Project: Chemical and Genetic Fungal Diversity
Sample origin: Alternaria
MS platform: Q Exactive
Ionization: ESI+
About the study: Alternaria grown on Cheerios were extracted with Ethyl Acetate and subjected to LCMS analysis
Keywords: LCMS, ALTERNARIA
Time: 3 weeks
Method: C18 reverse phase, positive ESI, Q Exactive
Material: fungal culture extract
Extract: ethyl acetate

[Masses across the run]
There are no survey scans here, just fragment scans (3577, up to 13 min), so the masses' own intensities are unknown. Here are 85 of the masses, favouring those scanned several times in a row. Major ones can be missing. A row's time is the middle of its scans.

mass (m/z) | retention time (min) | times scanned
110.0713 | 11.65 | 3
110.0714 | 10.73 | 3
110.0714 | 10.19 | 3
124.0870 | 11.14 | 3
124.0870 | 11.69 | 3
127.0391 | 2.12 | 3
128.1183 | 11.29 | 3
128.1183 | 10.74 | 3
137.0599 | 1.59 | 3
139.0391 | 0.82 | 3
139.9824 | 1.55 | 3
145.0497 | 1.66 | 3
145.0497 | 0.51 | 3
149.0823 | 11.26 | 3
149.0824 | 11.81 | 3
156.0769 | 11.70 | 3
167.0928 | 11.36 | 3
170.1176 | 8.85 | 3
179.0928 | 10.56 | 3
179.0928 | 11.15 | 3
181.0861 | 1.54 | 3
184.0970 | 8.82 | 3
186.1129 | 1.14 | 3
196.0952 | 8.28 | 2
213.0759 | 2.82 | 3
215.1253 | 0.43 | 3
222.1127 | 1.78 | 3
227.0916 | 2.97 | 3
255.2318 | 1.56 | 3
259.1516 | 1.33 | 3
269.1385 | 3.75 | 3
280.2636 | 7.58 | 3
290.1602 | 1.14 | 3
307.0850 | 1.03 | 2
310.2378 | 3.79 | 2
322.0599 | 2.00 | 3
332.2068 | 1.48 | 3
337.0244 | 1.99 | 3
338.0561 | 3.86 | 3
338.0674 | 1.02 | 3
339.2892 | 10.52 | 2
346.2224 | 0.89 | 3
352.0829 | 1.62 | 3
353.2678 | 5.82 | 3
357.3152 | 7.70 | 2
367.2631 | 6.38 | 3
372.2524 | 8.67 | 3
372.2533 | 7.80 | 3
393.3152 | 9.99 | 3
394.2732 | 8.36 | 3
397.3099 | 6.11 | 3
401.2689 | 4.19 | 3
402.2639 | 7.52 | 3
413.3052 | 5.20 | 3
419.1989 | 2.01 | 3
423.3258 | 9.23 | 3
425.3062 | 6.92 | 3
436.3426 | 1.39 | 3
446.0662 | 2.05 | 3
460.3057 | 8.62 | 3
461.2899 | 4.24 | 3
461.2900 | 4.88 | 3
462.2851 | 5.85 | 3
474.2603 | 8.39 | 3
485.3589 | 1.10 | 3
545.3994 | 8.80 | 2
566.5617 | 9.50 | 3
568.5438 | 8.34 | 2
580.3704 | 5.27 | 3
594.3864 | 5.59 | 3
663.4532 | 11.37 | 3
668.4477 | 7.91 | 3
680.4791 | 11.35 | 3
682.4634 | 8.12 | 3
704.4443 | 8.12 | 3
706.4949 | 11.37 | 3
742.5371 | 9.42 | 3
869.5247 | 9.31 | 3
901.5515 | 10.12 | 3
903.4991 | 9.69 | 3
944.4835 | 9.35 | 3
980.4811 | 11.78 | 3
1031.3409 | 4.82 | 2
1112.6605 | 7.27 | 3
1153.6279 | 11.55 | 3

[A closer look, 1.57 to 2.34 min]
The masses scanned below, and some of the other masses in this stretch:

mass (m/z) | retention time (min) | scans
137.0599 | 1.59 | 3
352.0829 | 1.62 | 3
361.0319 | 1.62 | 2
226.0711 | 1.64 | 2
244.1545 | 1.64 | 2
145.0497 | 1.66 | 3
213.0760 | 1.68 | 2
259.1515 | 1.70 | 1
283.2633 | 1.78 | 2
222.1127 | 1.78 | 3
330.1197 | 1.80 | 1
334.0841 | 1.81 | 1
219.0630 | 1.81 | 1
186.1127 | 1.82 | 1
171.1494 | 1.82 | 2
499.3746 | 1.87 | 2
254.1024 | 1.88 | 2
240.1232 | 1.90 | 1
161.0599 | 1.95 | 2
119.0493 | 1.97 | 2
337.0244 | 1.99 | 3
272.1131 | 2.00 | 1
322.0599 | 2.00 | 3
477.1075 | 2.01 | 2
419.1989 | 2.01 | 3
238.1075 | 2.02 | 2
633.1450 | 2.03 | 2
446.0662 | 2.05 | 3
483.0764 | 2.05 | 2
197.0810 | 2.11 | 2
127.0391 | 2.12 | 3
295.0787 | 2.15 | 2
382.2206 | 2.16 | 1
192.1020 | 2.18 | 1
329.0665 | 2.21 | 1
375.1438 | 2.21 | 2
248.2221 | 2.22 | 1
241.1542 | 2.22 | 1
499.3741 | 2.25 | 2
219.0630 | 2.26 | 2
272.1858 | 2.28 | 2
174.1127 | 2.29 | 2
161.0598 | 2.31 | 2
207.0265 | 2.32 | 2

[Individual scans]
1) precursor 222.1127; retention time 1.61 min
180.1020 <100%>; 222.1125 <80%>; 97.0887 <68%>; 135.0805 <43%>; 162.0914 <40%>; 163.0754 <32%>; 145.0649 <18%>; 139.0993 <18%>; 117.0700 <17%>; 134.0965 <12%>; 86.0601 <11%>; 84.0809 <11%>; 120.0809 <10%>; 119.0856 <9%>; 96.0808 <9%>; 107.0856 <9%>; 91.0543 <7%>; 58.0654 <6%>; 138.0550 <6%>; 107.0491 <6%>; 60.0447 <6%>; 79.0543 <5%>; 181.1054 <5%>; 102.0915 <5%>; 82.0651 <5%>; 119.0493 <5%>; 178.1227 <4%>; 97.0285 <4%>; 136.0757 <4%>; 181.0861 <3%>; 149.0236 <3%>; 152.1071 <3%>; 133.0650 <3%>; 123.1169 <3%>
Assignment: The ion is C12H16NO3+. (p = 1.00).
Assigned peaks:
58.0654 C3H8N+
60.0447 C2H6NO+
79.0543 C6H7+
82.0651 C5H8N+
84.0809 C5H10N+
86.0601 C4H8NO+
91.0543 C7H7+
96.0808 C6H10N+
97.0285 C5H5O2+
102.0915 C5H12NO+
107.0491 C7H7O+
107.0856 C8H11+
117.0700 C9H9+
119.0493 C8H7O+
119.0856 C9H11+
120.0809 C8H10N+
134.0965 C9H12N+
135.0805 C9H11O+
138.0550 C7H8NO2+
145.0649 C10H9O+
162.0914 C10H12NO+
163.0754 C10H11O2+
178.1227 C11H16NO+
180.1020 C10H14NO2+
222.1125 C12H16NO3+ (precursor)

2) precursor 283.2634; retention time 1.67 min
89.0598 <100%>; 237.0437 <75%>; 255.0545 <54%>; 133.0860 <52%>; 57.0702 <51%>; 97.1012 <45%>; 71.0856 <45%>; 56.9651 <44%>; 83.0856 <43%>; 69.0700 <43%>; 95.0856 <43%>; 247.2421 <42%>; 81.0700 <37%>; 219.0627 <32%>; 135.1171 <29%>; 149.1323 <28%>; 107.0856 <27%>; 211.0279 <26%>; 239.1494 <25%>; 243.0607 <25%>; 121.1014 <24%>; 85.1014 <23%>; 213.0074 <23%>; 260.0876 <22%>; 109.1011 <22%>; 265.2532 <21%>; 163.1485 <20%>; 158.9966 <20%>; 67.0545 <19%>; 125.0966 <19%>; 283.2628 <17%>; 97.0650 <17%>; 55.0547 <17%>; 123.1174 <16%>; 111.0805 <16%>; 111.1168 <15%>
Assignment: Ion C18H35O2+, likely [M+H]+ of C18H34O2; structure open. (p = 0.76).
Assigned peaks:
55.0547 C4H7+
57.0702 C4H9+
67.0545 C5H7+
69.0700 C5H9+
71.0856 C5H11+
81.0700 C6H9+
83.0856 C6H11+
85.1014 C6H13+
95.0856 C7H11+
97.0650 C6H9O+
97.1012 C7H13+
107.0856 C8H11+
109.1011 C8H13+
111.0805 C7H11O+
111.1168 C8H15+
121.1014 C9H13+
123.1174 C9H15+
125.0966 C8H13O+
135.1171 C10H15+
149.1323 C11H17+
247.2421 C18H31+
265.2532 C18H33O+
283.2628 C18H35O2+ (precursor)

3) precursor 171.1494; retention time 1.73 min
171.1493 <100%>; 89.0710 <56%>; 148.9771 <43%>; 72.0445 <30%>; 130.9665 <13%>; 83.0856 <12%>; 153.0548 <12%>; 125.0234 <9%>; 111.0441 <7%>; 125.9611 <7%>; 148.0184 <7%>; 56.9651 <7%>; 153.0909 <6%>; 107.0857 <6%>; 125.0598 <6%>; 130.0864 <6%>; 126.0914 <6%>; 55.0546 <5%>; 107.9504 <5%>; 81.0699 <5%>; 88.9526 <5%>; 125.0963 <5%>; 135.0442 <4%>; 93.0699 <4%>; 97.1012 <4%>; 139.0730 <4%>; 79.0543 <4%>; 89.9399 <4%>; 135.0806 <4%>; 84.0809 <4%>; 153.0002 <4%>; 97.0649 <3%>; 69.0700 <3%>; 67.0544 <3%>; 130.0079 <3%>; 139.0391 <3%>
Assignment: Ion C9H19N2O+, likely [M+H]+ of C9H18N2O; structure open.

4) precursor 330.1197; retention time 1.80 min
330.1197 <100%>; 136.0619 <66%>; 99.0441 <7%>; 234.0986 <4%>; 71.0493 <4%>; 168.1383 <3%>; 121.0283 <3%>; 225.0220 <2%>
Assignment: Tentative formulas, best first: C15H16N5O4+ 0.52. If right, neutral C15H15N5O4, [M+H]+. If C15H16N5O4+: peaks explained: 234.0986 C10H12N5O2+, 136.0619 C5H6N5+, 99.0441 C5H7O2+, 71.0493 C4H7O+.

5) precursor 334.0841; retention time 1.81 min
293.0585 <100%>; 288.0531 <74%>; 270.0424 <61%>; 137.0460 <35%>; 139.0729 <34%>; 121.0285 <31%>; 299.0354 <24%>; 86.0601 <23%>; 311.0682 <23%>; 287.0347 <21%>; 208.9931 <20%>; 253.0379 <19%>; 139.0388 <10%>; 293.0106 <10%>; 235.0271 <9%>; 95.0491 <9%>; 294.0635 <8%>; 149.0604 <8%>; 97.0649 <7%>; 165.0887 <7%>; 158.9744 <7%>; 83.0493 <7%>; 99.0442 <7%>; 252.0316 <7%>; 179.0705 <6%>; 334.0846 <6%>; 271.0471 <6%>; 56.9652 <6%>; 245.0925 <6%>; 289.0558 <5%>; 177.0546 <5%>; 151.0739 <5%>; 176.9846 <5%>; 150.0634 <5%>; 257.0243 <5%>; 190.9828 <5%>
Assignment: Ion formula probably C17H17ClNO4+.

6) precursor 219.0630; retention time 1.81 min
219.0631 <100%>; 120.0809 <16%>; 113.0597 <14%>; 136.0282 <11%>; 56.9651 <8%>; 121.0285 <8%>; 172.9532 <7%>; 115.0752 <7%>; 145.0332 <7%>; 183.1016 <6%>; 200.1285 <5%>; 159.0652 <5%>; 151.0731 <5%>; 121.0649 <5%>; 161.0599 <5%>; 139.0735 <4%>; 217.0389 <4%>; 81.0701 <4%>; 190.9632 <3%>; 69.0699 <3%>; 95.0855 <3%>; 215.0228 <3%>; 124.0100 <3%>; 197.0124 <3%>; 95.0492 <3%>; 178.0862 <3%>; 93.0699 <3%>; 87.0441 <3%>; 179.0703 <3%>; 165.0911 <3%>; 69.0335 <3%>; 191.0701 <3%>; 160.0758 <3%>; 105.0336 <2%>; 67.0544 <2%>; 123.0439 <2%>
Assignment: Low-mass fragments fit 123.0439 C7H7O2+, 121.0649 C8H9O+, 115.0752 C6H11O2+, 113.0597 C6H9O2+, 95.0855 C7H11+, 95.0492 C6H7O+, 93.0699 C7H9+, 87.0441 C4H7O2+, 81.0701 C6H9+, 69.0699 C5H9+, 69.0335 C4H5O+, 67.0544 C5H7+.

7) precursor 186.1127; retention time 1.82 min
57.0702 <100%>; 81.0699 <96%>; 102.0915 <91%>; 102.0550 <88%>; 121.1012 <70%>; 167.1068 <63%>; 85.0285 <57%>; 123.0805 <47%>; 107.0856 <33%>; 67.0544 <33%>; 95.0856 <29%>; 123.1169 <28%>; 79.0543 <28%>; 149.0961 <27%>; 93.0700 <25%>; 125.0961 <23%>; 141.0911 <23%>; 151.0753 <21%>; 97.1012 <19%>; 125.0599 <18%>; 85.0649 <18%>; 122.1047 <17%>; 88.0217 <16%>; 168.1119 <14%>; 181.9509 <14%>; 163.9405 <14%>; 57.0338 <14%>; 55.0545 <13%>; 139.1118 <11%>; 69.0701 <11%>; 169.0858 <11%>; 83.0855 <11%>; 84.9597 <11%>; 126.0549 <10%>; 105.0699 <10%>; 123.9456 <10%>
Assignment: Ion C9H16NO3+, likely [M+H]+ of C9H15NO3; structure open. (p = 0.80).
Candidates for C9H15NO3 [M+H]+, with the chance of each:
CC(=O)CC(=O)NC(=O)CC(C)C (in silico) 0.07
2-methyl-N-(3-oxobutanoyl)butanamide, CCC(C)C(=O)NC(=O)CC(C)=O 0.06
N-(3-oxobutanoyl)pentanamide, CCCCC(=O)NC(=O)CC(C)=O 0.04
none of these 0.83
Assigned peaks:
55.0545 C4H7+
57.0338 C3H5O+
57.0702 C4H9+
67.0544 C5H7+
69.0701 C5H9+
79.0543 C6H7+
81.0699 C6H9+
83.0855 C6H11+
85.0285 C4H5O2+
85.0649 C5H9O+
93.0700 C7H9+
95.0856 C7H11+
97.1012 C7H13+
102.0550 C4H8NO2+
102.0915 C5H12NO+
105.0699 C8H9+
107.0856 C8H11+
123.0805 C8H11O+
125.0599 C7H9O2+
125.0961 C8H13O+
126.0549 C6H8NO2+
141.0911 C8H13O2+
151.0753 C9H11O2+
169.0858 C9H13O3+

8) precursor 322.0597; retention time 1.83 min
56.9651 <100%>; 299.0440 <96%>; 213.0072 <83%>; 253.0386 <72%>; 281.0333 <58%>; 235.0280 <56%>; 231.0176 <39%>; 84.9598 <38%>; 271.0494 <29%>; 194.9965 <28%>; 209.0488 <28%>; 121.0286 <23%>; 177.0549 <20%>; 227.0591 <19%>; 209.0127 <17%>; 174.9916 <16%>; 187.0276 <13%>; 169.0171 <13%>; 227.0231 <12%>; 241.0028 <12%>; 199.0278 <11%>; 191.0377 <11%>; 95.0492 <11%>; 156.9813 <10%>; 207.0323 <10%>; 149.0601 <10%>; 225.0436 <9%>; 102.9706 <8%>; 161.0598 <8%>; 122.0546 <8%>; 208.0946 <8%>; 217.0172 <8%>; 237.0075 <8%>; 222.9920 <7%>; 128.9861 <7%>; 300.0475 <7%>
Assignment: Likely calcium adduct ion: CaC13H16NO6+. (p = 0.72)

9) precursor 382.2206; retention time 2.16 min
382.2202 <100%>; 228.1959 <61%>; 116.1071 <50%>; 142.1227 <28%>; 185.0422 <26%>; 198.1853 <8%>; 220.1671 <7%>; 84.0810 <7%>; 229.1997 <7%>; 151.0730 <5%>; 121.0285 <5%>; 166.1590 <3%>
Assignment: Ion C18H33NNaO6+, likely [M+Na]+ of C18H33NO6; structure open. Another ion of the same compound would help confirm this. (p = 0.86).
Assigned peaks:
84.0810 C5H10N+
116.1071 C6H14NO+
121.0285 C7H5O2+
142.1227 C8H16NO+
151.0730 C7H12NaO2+
166.1590 C11H20N+
185.0422 C6H10NaO5+
198.1853 C12H24NO+
220.1671 C12H23NNaO+
228.1959 C13H26NO2+
382.2202 C18H33NNaO6+ (precursor)

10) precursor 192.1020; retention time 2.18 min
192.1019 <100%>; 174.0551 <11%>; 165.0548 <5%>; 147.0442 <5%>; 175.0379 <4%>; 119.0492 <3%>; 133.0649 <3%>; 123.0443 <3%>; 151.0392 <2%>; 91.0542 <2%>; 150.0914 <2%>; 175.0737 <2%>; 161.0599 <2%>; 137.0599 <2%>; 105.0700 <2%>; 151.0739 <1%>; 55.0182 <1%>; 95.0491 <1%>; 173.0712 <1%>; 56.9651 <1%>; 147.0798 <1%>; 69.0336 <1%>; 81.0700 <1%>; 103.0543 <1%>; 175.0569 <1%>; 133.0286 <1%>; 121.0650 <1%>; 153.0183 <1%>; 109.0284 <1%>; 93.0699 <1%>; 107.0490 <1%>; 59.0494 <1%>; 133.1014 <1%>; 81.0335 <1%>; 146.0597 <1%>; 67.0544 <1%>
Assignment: The ion is C11H14NO2+. This scan alone may not settle the call.

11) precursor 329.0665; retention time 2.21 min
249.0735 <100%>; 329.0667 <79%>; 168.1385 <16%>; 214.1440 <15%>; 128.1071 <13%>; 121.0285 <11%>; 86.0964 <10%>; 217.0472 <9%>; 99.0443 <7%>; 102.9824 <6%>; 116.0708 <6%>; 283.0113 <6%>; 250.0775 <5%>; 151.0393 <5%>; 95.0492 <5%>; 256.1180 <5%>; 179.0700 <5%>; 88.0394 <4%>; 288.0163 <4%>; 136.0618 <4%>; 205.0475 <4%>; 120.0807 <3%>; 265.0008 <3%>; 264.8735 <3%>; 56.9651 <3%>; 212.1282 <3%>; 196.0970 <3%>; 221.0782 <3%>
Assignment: Ion formula probably C12H18NaO7S+. (p = 0.62).
Assigned peaks:
95.0492 C6H7O+
99.0443 C5H7O2+
102.9824 CH4NaO2S+
121.0285 C7H5O2+
151.0393 C8H7O3+
179.0700 C10H11O3+
205.0475 C9H10NaO4+
249.0735 C11H14NaO5+
329.0667 C12H18NaO7S+ (precursor)

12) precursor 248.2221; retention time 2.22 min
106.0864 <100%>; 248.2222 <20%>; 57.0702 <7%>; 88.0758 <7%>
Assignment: The ion is C13H30NO3+. (p = 0.99). Likely class: Organonitrogen compounds.
Assigned peaks:
57.0702 C4H9+
88.0758 C4H10NO+
106.0864 C4H12NO2+
248.2222 C13H30NO3+ (precursor)

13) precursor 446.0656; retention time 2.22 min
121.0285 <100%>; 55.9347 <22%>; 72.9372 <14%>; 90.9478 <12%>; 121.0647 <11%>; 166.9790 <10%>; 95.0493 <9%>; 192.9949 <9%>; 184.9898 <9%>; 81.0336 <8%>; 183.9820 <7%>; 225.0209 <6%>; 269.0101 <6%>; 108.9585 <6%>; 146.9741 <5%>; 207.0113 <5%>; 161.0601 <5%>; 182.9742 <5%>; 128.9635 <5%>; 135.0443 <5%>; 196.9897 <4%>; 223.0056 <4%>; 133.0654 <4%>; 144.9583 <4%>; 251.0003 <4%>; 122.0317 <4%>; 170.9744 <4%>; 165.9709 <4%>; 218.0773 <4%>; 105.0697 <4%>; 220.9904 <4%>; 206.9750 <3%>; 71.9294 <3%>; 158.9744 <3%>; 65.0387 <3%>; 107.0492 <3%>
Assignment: Tentative formulas, best first: C19H16N3O8S+ 0.61. If C19H16N3O8S+: fragments: 251.0003 C11H7O5S+, 223.0056 C10H7O4S+, 207.0113 C10H7O3S+, 196.9897 C8H5O4S+, 192.9949 C9H5O3S+, 184.9898 C7H5O4S+, 161.0601 C10H9O2+, 146.9741 C4H3O4S+, 144.9583 C4HO4S+, 135.0443 C8H7O2+, 133.0654 C9H9O+, 128.9635 C4HO3S+, 121.0647 C8H9O+, 121.0285 C7H5O2+, 108.9585 CHO4S+, 95.0493 C6H7O+, 81.0336 C5H5O+.

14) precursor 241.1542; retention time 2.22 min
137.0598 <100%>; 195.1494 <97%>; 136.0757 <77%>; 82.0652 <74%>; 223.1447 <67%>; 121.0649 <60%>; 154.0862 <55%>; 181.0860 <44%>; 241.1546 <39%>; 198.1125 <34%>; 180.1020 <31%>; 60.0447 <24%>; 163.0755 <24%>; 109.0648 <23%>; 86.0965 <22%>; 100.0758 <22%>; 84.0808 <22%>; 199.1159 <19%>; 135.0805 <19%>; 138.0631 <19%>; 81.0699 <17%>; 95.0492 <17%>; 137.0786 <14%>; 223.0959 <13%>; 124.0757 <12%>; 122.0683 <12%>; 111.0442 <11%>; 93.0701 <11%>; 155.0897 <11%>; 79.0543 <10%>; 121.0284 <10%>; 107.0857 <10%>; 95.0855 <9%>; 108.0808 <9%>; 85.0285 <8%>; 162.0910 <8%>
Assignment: Ion formula probably C12H21N2O3+. This scan alone may not settle the call. (p = 0.59).
Assigned peaks:
60.0447 C2H6NO+
79.0543 C6H7+
81.0699 C6H9+
82.0652 C5H8N+
84.0808 C5H10N+
85.0285 C4H5O2+
86.0965 C5H12N+
93.0701 C7H9+
95.0492 C6H7O+
95.0855 C7H11+
100.0758 C5H10NO+
107.0857 C8H11+
108.0808 C7H10N+
109.0648 C7H9O+
111.0442 C6H7O2+
121.0284 C7H5O2+
121.0649 C8H9O+
124.0757 C7H10NO+
135.0805 C9H11O+
136.0757 C8H10NO+
137.0598 C8H9O2+
154.0862 C8H12NO2+
162.0910 C10H12NO+
163.0755 C10H11O2+
180.1020 C10H14NO2+
181.0860 C10H13O3+
195.1494 C11H19N2O+
198.1125 C10H16NO3+
223.1447 C12H19N2O2+
241.1546 C12H21N2O3+ (precursor)

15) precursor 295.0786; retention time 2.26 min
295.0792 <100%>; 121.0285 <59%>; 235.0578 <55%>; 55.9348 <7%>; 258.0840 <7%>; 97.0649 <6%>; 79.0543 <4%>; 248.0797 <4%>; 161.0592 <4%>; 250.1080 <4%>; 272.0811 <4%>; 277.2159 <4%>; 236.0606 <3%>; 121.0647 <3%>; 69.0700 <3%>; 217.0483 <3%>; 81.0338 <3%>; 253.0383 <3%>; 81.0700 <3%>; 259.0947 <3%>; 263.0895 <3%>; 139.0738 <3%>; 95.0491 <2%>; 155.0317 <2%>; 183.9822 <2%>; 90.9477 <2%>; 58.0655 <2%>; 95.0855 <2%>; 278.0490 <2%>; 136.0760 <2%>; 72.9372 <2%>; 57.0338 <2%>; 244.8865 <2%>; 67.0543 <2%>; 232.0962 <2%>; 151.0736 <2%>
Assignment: Ion C12H16NaO7+, likely [M+Na]+ of C12H16O7; structure open. (p = 0.84).
Assigned peaks:
69.0700 C5H9+
79.0543 C6H7+
81.0338 C5H5O+
81.0700 C6H9+
95.0491 C6H7O+
97.0649 C6H9O+
121.0285 C7H5O2+
121.0647 C8H9O+
139.0738 C6H12NaO2+
155.0317 C5H8NaO4+
161.0592 C10H9O2+
235.0578 C10H12NaO5+
295.0792 C12H16NaO7+ (precursor)

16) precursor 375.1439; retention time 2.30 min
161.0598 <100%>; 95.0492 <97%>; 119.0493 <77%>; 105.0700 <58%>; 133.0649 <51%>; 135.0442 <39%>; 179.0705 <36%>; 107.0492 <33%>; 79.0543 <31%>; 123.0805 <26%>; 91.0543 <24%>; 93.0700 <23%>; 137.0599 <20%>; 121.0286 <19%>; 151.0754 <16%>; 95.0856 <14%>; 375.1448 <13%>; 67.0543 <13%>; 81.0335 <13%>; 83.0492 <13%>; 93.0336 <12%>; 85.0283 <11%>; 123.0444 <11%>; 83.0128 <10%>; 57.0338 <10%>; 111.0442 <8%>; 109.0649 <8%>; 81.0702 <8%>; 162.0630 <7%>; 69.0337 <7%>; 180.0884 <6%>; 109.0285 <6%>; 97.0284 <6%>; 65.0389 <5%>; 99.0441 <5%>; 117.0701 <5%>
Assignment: Ion formula probably C20H23O7+. (p = 0.81).
Assigned peaks:
57.0338 C3H5O+
65.0389 C5H5+
67.0543 C5H7+
69.0337 C4H5O+
79.0543 C6H7+
81.0335 C5H5O+
81.0702 C6H9+
83.0128 C4H3O2+
83.0492 C5H7O+
85.0283 C4H5O2+
91.0543 C7H7+
93.0336 C6H5O+
93.0700 C7H9+
95.0492 C6H7O+
95.0856 C7H11+
97.0284 C5H5O2+
99.0441 C5H7O2+
105.0700 C8H9+
107.0492 C7H7O+
109.0285 C6H5O2+
109.0649 C7H9O+
111.0442 C6H7O2+
117.0701 C9H9+
119.0493 C8H7O+
121.0286 C7H5O2+
123.0444 C7H7O2+
123.0805 C8H11O+
133.0649 C9H9O+
135.0442 C8H7O2+
137.0599 C8H9O2+
151.0754 C9H11O2+
161.0598 C10H9O2+
179.0705 C10H11O3+
375.1448 C20H23O7+ (precursor)

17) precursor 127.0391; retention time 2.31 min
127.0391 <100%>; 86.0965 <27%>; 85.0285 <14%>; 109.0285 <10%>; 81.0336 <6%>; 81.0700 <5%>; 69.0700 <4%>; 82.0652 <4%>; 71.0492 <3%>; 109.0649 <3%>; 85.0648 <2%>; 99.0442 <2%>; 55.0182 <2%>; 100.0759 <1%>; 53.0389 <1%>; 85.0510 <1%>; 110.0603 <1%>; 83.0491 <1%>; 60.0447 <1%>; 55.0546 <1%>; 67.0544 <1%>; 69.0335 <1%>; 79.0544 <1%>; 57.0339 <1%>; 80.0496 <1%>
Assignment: Neutral losses: H2O to 109.0285, C2H2O to 85.0285, CH2O2 to 81.0336. Low-mass fragments fit 109.0285 C6H5O2+, 99.0442 C5H7O2+, 85.0285 C4H5O2+, 81.0336 C5H5O+, 71.0492 C4H7O+, 55.0182 C3H3O+.

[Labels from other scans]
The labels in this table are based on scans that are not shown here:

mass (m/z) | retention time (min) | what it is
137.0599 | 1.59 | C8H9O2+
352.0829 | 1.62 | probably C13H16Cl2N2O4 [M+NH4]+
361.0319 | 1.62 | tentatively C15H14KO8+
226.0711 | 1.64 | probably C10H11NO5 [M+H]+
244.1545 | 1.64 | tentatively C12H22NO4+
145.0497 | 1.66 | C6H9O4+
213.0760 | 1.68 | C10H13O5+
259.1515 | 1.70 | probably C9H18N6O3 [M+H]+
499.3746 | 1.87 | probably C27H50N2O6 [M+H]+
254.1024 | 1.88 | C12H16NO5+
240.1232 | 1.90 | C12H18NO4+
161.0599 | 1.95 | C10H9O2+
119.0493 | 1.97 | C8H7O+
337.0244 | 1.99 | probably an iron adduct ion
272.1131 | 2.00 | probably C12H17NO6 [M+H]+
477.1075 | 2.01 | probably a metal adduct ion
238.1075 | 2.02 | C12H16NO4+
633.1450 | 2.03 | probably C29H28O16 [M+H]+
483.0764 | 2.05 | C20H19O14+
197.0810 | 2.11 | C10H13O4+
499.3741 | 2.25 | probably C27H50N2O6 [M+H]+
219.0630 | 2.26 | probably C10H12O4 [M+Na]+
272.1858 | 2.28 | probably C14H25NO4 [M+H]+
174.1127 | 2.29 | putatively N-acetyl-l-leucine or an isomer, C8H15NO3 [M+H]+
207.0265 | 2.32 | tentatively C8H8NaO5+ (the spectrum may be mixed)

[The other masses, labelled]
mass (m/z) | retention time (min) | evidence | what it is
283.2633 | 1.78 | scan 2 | probably C18H34O2 [M+H]+
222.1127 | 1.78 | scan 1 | C12H16NO3+
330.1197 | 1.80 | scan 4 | unknown
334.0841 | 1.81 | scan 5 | tentatively C17H17ClNO4+
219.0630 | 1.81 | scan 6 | unknown
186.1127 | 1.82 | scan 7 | probably C9H15NO3 [M+H]+
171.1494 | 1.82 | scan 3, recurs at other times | probably C9H18N2O [M+H]+ (perhaps background, or a peak's tail)
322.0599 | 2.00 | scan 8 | probably a calcium adduct ion
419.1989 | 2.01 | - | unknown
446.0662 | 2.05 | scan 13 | unknown
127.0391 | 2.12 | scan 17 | unknown
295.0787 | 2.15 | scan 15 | probably C12H16O7 [M+Na]+
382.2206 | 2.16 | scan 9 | probably C18H33NO6 [M+Na]+
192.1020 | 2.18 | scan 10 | probably C11H14NO2+
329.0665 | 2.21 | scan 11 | tentatively C12H18NaO7S+
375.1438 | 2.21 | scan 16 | tentatively C20H23O7+
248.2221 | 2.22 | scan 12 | C13H30NO3+
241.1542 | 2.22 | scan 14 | tentatively C12H21N2O3+
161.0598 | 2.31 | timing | probably [M+H-2H2O]+ of the molecule that gives 219.0630 (C10H12O4)

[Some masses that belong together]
- At 2.26 min, 2 masses probably come from one molecule, C10H12O4: 219.0630 [M+Na]+ and 161.0598 [M+H-2H2O]+.